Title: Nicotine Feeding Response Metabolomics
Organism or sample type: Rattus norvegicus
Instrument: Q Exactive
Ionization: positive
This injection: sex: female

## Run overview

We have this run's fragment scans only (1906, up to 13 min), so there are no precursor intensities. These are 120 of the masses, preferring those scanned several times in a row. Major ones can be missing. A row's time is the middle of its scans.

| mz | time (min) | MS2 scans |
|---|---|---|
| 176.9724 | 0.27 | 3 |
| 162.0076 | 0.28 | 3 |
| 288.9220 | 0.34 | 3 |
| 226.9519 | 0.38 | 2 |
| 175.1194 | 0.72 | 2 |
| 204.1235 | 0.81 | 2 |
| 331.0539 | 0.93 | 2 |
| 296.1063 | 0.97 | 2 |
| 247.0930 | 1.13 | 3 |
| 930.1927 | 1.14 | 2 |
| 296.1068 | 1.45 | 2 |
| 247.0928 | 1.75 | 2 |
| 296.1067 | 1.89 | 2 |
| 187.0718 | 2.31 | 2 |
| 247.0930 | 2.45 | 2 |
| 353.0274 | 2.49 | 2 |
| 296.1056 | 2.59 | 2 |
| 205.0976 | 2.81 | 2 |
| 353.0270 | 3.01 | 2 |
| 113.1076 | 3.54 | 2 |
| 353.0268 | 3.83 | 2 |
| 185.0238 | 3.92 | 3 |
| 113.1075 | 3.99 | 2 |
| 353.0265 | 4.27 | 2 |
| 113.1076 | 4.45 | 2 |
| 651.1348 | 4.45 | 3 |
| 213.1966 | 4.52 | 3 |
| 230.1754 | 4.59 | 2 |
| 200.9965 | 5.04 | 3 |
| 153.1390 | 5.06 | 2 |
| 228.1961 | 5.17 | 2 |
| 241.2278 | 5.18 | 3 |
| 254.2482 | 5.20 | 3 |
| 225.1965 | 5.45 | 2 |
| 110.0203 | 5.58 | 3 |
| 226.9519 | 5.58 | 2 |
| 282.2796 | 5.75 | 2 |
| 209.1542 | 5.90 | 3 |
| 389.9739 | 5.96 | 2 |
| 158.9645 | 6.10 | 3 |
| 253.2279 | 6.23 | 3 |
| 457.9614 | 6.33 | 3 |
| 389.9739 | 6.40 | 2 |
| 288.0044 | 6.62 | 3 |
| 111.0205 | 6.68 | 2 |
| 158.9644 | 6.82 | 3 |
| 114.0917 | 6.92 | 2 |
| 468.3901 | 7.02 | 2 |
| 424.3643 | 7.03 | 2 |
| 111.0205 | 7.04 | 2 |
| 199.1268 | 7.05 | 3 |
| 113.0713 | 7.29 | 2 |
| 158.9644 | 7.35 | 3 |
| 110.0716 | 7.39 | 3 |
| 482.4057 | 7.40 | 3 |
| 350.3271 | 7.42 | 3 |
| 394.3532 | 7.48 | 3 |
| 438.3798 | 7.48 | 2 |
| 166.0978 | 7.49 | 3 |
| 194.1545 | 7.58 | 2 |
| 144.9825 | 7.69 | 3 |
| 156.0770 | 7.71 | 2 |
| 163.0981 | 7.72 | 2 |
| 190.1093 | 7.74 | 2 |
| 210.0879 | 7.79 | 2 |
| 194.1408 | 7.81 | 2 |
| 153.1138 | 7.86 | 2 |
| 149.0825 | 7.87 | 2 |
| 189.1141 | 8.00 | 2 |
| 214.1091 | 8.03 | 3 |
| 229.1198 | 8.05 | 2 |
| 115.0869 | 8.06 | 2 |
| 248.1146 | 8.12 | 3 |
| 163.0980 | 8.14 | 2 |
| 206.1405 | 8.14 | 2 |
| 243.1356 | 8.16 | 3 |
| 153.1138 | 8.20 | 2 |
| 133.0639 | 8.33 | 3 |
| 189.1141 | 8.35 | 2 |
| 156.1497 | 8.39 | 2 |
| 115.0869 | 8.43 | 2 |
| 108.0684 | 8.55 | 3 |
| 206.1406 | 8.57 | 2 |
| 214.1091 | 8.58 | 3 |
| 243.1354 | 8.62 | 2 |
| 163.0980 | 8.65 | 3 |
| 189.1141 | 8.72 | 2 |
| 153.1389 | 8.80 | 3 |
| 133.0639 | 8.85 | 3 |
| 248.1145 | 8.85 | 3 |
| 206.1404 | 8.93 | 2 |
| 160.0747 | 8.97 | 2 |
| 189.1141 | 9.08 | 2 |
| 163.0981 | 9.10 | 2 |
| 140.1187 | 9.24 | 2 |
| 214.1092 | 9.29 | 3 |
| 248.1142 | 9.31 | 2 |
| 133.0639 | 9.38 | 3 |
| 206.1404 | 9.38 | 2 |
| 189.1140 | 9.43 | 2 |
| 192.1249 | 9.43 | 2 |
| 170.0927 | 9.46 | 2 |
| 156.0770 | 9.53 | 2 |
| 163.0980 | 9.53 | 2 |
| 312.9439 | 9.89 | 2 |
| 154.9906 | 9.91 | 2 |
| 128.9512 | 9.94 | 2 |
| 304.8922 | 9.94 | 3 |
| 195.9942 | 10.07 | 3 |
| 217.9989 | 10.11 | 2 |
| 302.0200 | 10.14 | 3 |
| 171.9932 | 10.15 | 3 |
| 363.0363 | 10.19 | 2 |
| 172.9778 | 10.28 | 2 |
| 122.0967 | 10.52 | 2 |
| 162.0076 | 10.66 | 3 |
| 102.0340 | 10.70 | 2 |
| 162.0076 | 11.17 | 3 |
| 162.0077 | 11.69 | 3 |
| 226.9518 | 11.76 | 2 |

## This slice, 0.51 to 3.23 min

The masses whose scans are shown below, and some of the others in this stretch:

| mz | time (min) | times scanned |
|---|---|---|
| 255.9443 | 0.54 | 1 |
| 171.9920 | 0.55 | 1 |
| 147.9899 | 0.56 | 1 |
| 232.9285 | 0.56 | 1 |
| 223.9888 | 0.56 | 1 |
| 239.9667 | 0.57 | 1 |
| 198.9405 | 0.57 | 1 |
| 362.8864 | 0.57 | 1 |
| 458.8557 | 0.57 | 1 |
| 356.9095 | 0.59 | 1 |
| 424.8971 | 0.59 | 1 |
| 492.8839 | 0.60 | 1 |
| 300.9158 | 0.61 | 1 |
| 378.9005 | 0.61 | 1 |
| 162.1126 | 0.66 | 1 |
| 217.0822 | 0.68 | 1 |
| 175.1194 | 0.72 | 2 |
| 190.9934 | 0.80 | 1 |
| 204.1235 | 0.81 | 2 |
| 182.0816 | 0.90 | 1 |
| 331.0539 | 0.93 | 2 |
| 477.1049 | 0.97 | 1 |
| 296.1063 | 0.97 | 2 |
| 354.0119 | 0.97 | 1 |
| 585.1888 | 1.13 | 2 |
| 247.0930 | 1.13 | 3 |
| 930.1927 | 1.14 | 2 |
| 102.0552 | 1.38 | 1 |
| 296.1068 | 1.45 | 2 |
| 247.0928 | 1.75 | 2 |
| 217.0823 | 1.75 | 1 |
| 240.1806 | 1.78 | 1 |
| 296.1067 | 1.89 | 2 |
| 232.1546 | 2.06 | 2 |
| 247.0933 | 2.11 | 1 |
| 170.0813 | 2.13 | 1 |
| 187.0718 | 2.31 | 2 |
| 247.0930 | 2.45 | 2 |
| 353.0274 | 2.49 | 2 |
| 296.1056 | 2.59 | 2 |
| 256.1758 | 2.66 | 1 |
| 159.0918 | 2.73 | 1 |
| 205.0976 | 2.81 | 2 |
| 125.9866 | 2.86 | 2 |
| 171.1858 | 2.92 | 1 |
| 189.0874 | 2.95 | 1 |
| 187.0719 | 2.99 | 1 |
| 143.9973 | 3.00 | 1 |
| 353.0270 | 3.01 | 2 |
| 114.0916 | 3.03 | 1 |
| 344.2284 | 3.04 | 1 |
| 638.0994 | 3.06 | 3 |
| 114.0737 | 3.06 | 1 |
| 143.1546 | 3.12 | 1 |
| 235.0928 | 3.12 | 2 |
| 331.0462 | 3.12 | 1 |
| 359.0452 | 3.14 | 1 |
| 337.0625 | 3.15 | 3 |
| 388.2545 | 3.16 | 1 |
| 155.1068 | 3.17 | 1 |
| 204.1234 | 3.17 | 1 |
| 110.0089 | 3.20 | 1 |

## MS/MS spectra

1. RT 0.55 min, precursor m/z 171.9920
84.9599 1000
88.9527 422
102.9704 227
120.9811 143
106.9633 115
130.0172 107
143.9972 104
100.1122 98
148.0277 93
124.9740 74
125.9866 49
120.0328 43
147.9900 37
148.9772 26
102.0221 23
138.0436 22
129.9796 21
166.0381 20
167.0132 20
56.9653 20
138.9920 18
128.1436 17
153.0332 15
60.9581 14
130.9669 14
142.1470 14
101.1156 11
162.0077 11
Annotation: Likely calcium adduct ion: CaC4H6NO4+.

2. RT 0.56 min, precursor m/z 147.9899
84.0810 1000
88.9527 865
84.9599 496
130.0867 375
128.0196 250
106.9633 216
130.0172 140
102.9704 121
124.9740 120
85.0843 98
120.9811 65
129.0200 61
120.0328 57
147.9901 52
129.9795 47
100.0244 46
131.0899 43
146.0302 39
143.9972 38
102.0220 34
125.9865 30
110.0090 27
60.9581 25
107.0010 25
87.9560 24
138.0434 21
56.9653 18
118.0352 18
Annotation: Likely inorganic or metal-containing ion. This scan alone may not settle the call.

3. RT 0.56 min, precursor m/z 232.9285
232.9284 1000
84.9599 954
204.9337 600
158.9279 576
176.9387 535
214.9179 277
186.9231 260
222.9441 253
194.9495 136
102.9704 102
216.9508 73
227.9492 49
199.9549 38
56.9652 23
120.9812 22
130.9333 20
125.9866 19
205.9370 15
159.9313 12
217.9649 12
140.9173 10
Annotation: Likely inorganic or metal-containing ion.

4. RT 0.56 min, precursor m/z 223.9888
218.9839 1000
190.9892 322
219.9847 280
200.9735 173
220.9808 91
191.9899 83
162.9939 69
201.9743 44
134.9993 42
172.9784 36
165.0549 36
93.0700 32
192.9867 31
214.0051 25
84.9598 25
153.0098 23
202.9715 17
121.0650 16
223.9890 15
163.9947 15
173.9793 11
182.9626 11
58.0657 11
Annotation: Likely metal adduct ion.

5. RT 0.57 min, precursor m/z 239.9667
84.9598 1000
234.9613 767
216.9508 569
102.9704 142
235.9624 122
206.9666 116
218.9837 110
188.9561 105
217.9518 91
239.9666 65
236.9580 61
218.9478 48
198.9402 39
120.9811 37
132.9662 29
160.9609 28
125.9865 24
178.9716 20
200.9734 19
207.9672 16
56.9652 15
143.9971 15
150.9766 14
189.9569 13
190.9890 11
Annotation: Likely inorganic or metal-containing ion.

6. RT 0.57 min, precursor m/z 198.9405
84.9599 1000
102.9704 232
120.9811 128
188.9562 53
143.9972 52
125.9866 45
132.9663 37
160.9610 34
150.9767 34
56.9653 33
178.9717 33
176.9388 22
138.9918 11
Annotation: Likely inorganic or metal-containing ion.

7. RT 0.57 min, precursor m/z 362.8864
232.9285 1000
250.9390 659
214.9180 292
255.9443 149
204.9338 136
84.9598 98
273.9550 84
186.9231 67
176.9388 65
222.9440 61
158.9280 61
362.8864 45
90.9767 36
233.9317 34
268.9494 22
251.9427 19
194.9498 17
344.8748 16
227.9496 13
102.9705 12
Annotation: Likely inorganic or metal-containing ion.

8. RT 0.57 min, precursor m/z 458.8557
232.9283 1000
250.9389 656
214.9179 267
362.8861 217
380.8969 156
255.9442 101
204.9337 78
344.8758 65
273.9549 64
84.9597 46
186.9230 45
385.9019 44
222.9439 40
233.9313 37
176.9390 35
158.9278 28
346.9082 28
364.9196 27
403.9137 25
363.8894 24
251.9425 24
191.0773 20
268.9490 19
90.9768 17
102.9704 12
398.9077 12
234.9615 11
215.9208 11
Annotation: Likely inorganic or metal-containing ion.

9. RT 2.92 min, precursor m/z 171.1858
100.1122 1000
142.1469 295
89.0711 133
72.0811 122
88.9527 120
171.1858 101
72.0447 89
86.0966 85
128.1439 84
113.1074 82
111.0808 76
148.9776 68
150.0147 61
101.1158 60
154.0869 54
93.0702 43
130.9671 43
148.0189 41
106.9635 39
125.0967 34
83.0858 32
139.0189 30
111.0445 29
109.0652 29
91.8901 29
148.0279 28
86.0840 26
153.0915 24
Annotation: Likely formula C10H22N2 ([M+H]+, ion C10H23N2+).
Peak assignments: 72.0811 = C4H10N+ loss of C6H13N | 86.0966 = C5H12N+ loss of C5H11N | 93.0702 = C7H9+ | 100.1122 = C6H14N+ loss of C4H9N | 113.1074 = C6H13N2+ loss of C4H10 | 128.1439 = C8H18N+ loss of C2H5N | 171.1858 = C10H23N2+ (precursor)
Structure candidates for C10H22N2 [M+H]+, most likely first: N,N,N',N'-tetraethylethene-1,2-diamine, CCN(C=CN(CC)CC)CC (0.15) | other (0.85)

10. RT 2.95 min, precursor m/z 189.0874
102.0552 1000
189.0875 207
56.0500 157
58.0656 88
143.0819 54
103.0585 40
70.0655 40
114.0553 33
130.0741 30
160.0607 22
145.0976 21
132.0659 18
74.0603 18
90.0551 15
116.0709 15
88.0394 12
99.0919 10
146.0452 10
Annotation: Tentatively 2-[3-(carboxymethyl)imidazolidin-1-yl]acetic acid, O=C(O)CN1CCN(CC(=O)O)C1 (C7H12N2O4, [M+H]+). Class: Carboxylic acids and derivatives.
Peak assignments: 56.0500 = C3H6N+ | 58.0656 = C3H8N+ | 102.0552 = C4H8NO2+ loss of C3H5NO2 | 143.0819 = C6H11N2O2+ loss of CH2O2 | 189.0875 = C7H13N2O4+ (precursor)
Structure candidates for C7H12N2O4 [M+H]+, most likely first: 2-[3-(carboxymethyl)imidazolidin-1-yl]acetic acid, O=C(O)CN1CCN(CC(=O)O)C1 (0.63) | other (0.37)

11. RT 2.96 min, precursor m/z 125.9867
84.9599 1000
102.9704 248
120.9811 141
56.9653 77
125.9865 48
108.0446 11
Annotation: Likely calcium adduct ion: CaC3H4NO2+.

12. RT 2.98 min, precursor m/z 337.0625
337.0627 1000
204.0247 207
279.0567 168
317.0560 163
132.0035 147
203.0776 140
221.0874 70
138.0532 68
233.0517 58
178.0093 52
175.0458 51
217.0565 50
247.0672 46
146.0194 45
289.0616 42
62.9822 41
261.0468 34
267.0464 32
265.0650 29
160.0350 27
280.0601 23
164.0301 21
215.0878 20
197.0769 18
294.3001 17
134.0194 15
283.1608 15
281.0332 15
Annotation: Neutral losses: HF to 317.0560. Formula: undetermined. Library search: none.

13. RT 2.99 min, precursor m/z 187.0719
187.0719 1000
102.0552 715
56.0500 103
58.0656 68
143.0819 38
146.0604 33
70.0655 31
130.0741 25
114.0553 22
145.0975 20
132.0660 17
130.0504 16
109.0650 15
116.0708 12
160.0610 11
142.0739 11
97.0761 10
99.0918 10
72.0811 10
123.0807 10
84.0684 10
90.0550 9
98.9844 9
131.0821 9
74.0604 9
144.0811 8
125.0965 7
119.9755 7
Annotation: Tentative composition C7H11N2O4+.
Peak assignments: 56.0500 = C3H6N+ | 58.0656 = C3H8N+ | 70.0655 = C4H8N+ | 102.0552 = C4H8NO2+ loss of C3H3NO2 | 143.0819 = C6H11N2O2+ loss of CO2 | 187.0719 = C7H11N2O4+ (precursor)
Structure candidates for C7H11N2O4 [M]+, most likely first: O=C(O)C[N+]1(CC(=O)O)C=NCC1 (0.11) | other (0.89)

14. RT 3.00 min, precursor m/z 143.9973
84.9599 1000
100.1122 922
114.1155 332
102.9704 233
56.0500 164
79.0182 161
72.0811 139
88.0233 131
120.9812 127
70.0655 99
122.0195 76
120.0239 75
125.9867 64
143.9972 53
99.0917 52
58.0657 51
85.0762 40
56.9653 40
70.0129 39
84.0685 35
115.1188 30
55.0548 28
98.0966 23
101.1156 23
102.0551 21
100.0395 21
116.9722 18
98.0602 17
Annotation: Fragments with one fitting formula: 79.0182 C5H3O+. Formula: undetermined. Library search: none.

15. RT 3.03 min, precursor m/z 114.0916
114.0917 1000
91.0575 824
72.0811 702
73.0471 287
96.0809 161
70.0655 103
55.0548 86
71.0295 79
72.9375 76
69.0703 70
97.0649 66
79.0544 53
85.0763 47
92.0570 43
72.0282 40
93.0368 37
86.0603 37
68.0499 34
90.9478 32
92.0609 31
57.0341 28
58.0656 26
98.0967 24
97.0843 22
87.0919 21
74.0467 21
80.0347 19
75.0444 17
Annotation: Likely formula C6H11NO ([M+H]+, ion C6H12NO+).

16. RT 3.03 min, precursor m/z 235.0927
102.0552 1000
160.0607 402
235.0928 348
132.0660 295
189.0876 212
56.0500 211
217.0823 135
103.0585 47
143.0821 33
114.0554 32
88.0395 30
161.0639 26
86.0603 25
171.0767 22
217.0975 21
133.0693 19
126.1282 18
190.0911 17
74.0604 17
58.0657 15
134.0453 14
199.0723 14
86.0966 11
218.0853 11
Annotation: [M+H]+ of C8H14N2O6, probably Ethylenediaminetriacetic acid, O=C(O)CNCCN(CC(=O)O)CC(=O)O. Class: Carboxylic acids and derivatives.
Peak assignments: 56.0500 = C3H6N+ | 102.0552 = C4H8NO2+ (piece *CCNCC(=O)O) | 132.0660 = C5H10NO3+ | 160.0607 = C6H10NO4+ (piece *CCN(CC(=O)O)CC(=O)O) | 189.0876 = C7H13N2O4+ loss of CH2O2 | 217.0823 = C8H13N2O5+ loss of H2O | 235.0928 = C8H15N2O6+ (precursor)
Structure candidates for C8H14N2O6 [M+H]+, most likely first: Ethylenediaminetriacetic acid, O=C(O)CNCCN(CC(=O)O)CC(=O)O (0.71) | other (0.29)

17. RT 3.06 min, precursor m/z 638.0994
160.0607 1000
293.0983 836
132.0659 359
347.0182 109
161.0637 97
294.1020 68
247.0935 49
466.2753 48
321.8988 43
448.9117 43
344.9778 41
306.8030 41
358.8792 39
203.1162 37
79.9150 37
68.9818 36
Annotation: Fragments with one fitting formula: 160.0607 C6H10NO4+, 132.0659 C5H10NO3+. Formula: undetermined. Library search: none.

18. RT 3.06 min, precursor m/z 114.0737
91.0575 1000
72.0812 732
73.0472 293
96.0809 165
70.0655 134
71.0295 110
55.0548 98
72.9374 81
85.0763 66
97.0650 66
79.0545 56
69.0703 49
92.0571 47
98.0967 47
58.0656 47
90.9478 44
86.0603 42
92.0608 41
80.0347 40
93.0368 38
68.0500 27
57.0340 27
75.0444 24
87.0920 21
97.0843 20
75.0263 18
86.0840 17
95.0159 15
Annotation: Formula: undetermined. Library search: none.

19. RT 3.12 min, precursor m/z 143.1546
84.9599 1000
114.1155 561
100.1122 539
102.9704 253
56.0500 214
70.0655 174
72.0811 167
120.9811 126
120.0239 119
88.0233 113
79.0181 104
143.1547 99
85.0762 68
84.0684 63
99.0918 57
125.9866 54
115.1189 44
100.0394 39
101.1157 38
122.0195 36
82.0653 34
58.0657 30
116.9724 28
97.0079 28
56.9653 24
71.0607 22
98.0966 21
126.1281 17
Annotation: Likely formula C8H18N2 ([M+H]+, ion C8H19N2+). Some main peaks are unassigned, so the spectrum may be mixed.

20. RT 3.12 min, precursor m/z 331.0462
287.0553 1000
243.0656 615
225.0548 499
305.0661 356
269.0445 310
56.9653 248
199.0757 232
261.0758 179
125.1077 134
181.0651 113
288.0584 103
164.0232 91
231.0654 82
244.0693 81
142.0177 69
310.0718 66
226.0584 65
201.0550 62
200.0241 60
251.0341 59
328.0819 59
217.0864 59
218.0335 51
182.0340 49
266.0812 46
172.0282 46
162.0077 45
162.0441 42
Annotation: Fragments with one fitting formula: 125.1077 C7H13N2+. Tentative formulas, best first: C16H11O8+ 0.22. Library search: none.

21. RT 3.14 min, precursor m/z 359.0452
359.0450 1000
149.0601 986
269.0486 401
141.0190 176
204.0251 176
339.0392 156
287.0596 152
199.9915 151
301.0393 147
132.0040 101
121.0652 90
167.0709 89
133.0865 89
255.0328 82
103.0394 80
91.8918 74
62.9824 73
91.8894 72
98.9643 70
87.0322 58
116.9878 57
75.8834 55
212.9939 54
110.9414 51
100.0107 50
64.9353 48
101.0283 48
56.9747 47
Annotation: Neutral losses: HF to 339.0392. Fragments with one fitting formula: 167.0709 C9H11O3+, 141.0190 C6H5O4+, 133.0865 C6H13O3+, 121.0652 C8H9O+, 103.0394 C4H7O3+. Tentative formulas, best first: C9H12N4NaO10+ 0.39. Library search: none.

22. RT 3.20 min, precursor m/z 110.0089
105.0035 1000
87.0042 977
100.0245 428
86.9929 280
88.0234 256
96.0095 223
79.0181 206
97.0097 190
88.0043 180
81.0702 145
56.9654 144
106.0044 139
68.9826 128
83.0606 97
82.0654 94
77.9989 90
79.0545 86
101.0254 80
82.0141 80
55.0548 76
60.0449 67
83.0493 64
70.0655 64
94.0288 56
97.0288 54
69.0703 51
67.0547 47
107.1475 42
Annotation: Likely magnesium adduct ion: MgC3H4NO2+.

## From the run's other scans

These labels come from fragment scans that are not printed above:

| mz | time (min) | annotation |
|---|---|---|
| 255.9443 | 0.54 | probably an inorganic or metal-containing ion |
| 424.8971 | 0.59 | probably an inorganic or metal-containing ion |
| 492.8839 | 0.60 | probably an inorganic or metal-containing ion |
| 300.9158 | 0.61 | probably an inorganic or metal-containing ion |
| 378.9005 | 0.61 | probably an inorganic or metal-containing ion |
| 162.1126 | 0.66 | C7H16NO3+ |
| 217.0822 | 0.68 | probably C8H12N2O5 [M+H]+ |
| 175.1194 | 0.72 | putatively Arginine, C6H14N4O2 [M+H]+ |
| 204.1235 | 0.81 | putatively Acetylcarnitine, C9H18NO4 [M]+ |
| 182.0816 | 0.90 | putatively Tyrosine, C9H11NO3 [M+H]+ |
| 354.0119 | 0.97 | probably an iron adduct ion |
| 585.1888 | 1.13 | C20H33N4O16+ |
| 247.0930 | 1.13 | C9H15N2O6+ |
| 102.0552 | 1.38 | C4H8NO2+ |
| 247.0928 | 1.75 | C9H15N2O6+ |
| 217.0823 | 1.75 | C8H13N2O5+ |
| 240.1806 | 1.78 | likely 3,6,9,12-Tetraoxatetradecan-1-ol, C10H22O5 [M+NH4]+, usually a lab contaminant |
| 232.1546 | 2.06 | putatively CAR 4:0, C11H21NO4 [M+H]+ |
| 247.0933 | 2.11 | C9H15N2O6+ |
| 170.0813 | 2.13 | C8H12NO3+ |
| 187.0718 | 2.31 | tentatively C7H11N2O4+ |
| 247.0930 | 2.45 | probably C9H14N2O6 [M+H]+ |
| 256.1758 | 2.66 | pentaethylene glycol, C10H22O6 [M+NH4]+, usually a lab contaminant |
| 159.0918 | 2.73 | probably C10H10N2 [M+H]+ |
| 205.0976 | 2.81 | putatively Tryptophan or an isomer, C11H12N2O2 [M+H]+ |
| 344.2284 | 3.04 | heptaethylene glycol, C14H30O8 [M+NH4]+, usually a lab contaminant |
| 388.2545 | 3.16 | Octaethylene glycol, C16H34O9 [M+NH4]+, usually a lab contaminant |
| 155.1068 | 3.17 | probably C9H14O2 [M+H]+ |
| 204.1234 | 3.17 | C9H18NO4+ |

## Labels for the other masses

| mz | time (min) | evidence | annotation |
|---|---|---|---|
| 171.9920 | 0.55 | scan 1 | probably a calcium adduct ion |
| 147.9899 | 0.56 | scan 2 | probably an inorganic or metal-containing ion |
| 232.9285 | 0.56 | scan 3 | probably an inorganic or metal-containing ion |
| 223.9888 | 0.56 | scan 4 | probably a metal adduct ion |
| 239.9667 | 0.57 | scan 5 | probably an inorganic or metal-containing ion |
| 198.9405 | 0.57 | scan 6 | probably an inorganic or metal-containing ion |
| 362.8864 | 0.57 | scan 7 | probably an inorganic or metal-containing ion |
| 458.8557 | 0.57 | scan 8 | probably an inorganic or metal-containing ion |
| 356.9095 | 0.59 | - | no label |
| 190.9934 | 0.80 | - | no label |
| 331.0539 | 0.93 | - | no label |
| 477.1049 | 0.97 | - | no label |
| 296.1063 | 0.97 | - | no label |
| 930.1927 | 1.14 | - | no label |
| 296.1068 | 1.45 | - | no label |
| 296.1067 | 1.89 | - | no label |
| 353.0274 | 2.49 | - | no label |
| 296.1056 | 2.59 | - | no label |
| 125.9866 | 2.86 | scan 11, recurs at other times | probably a calcium adduct ion (perhaps background, or a peak's tail) |
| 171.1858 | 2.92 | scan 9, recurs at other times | probably C10H22N2 [M+H]+ (perhaps background, or a peak's tail) |
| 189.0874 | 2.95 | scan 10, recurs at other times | tentatively 2-[3-(carboxymethyl)imidazolidin-1-yl]acetic acid, C7H12N2O4 [M+H]+ (perhaps background, or a peak's tail) |
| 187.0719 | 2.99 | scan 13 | tentatively C7H11N2O4+ |
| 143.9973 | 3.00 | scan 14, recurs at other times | no label (perhaps background, or a peak's tail) |
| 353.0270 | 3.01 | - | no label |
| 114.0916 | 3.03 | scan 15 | probably C6H11NO [M+H]+ |
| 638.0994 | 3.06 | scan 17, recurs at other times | no label (perhaps background, or a peak's tail) |
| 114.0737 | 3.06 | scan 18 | no label |
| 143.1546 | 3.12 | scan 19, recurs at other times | probably C8H18N2 [M+H]+ (the spectrum may be mixed) (perhaps background, or a peak's tail) |
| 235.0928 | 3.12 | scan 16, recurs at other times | likely Ethylenediaminetriacetic acid, C8H14N2O6 [M+H]+ (perhaps background, or a peak's tail) |
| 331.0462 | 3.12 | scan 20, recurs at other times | no label (perhaps background, or a peak's tail) |
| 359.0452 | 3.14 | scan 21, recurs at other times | no label (perhaps background, or a peak's tail) |
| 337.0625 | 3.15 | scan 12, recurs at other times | no label (perhaps background, or a peak's tail) |
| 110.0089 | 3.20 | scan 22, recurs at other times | probably a magnesium adduct ion (perhaps background, or a peak's tail) |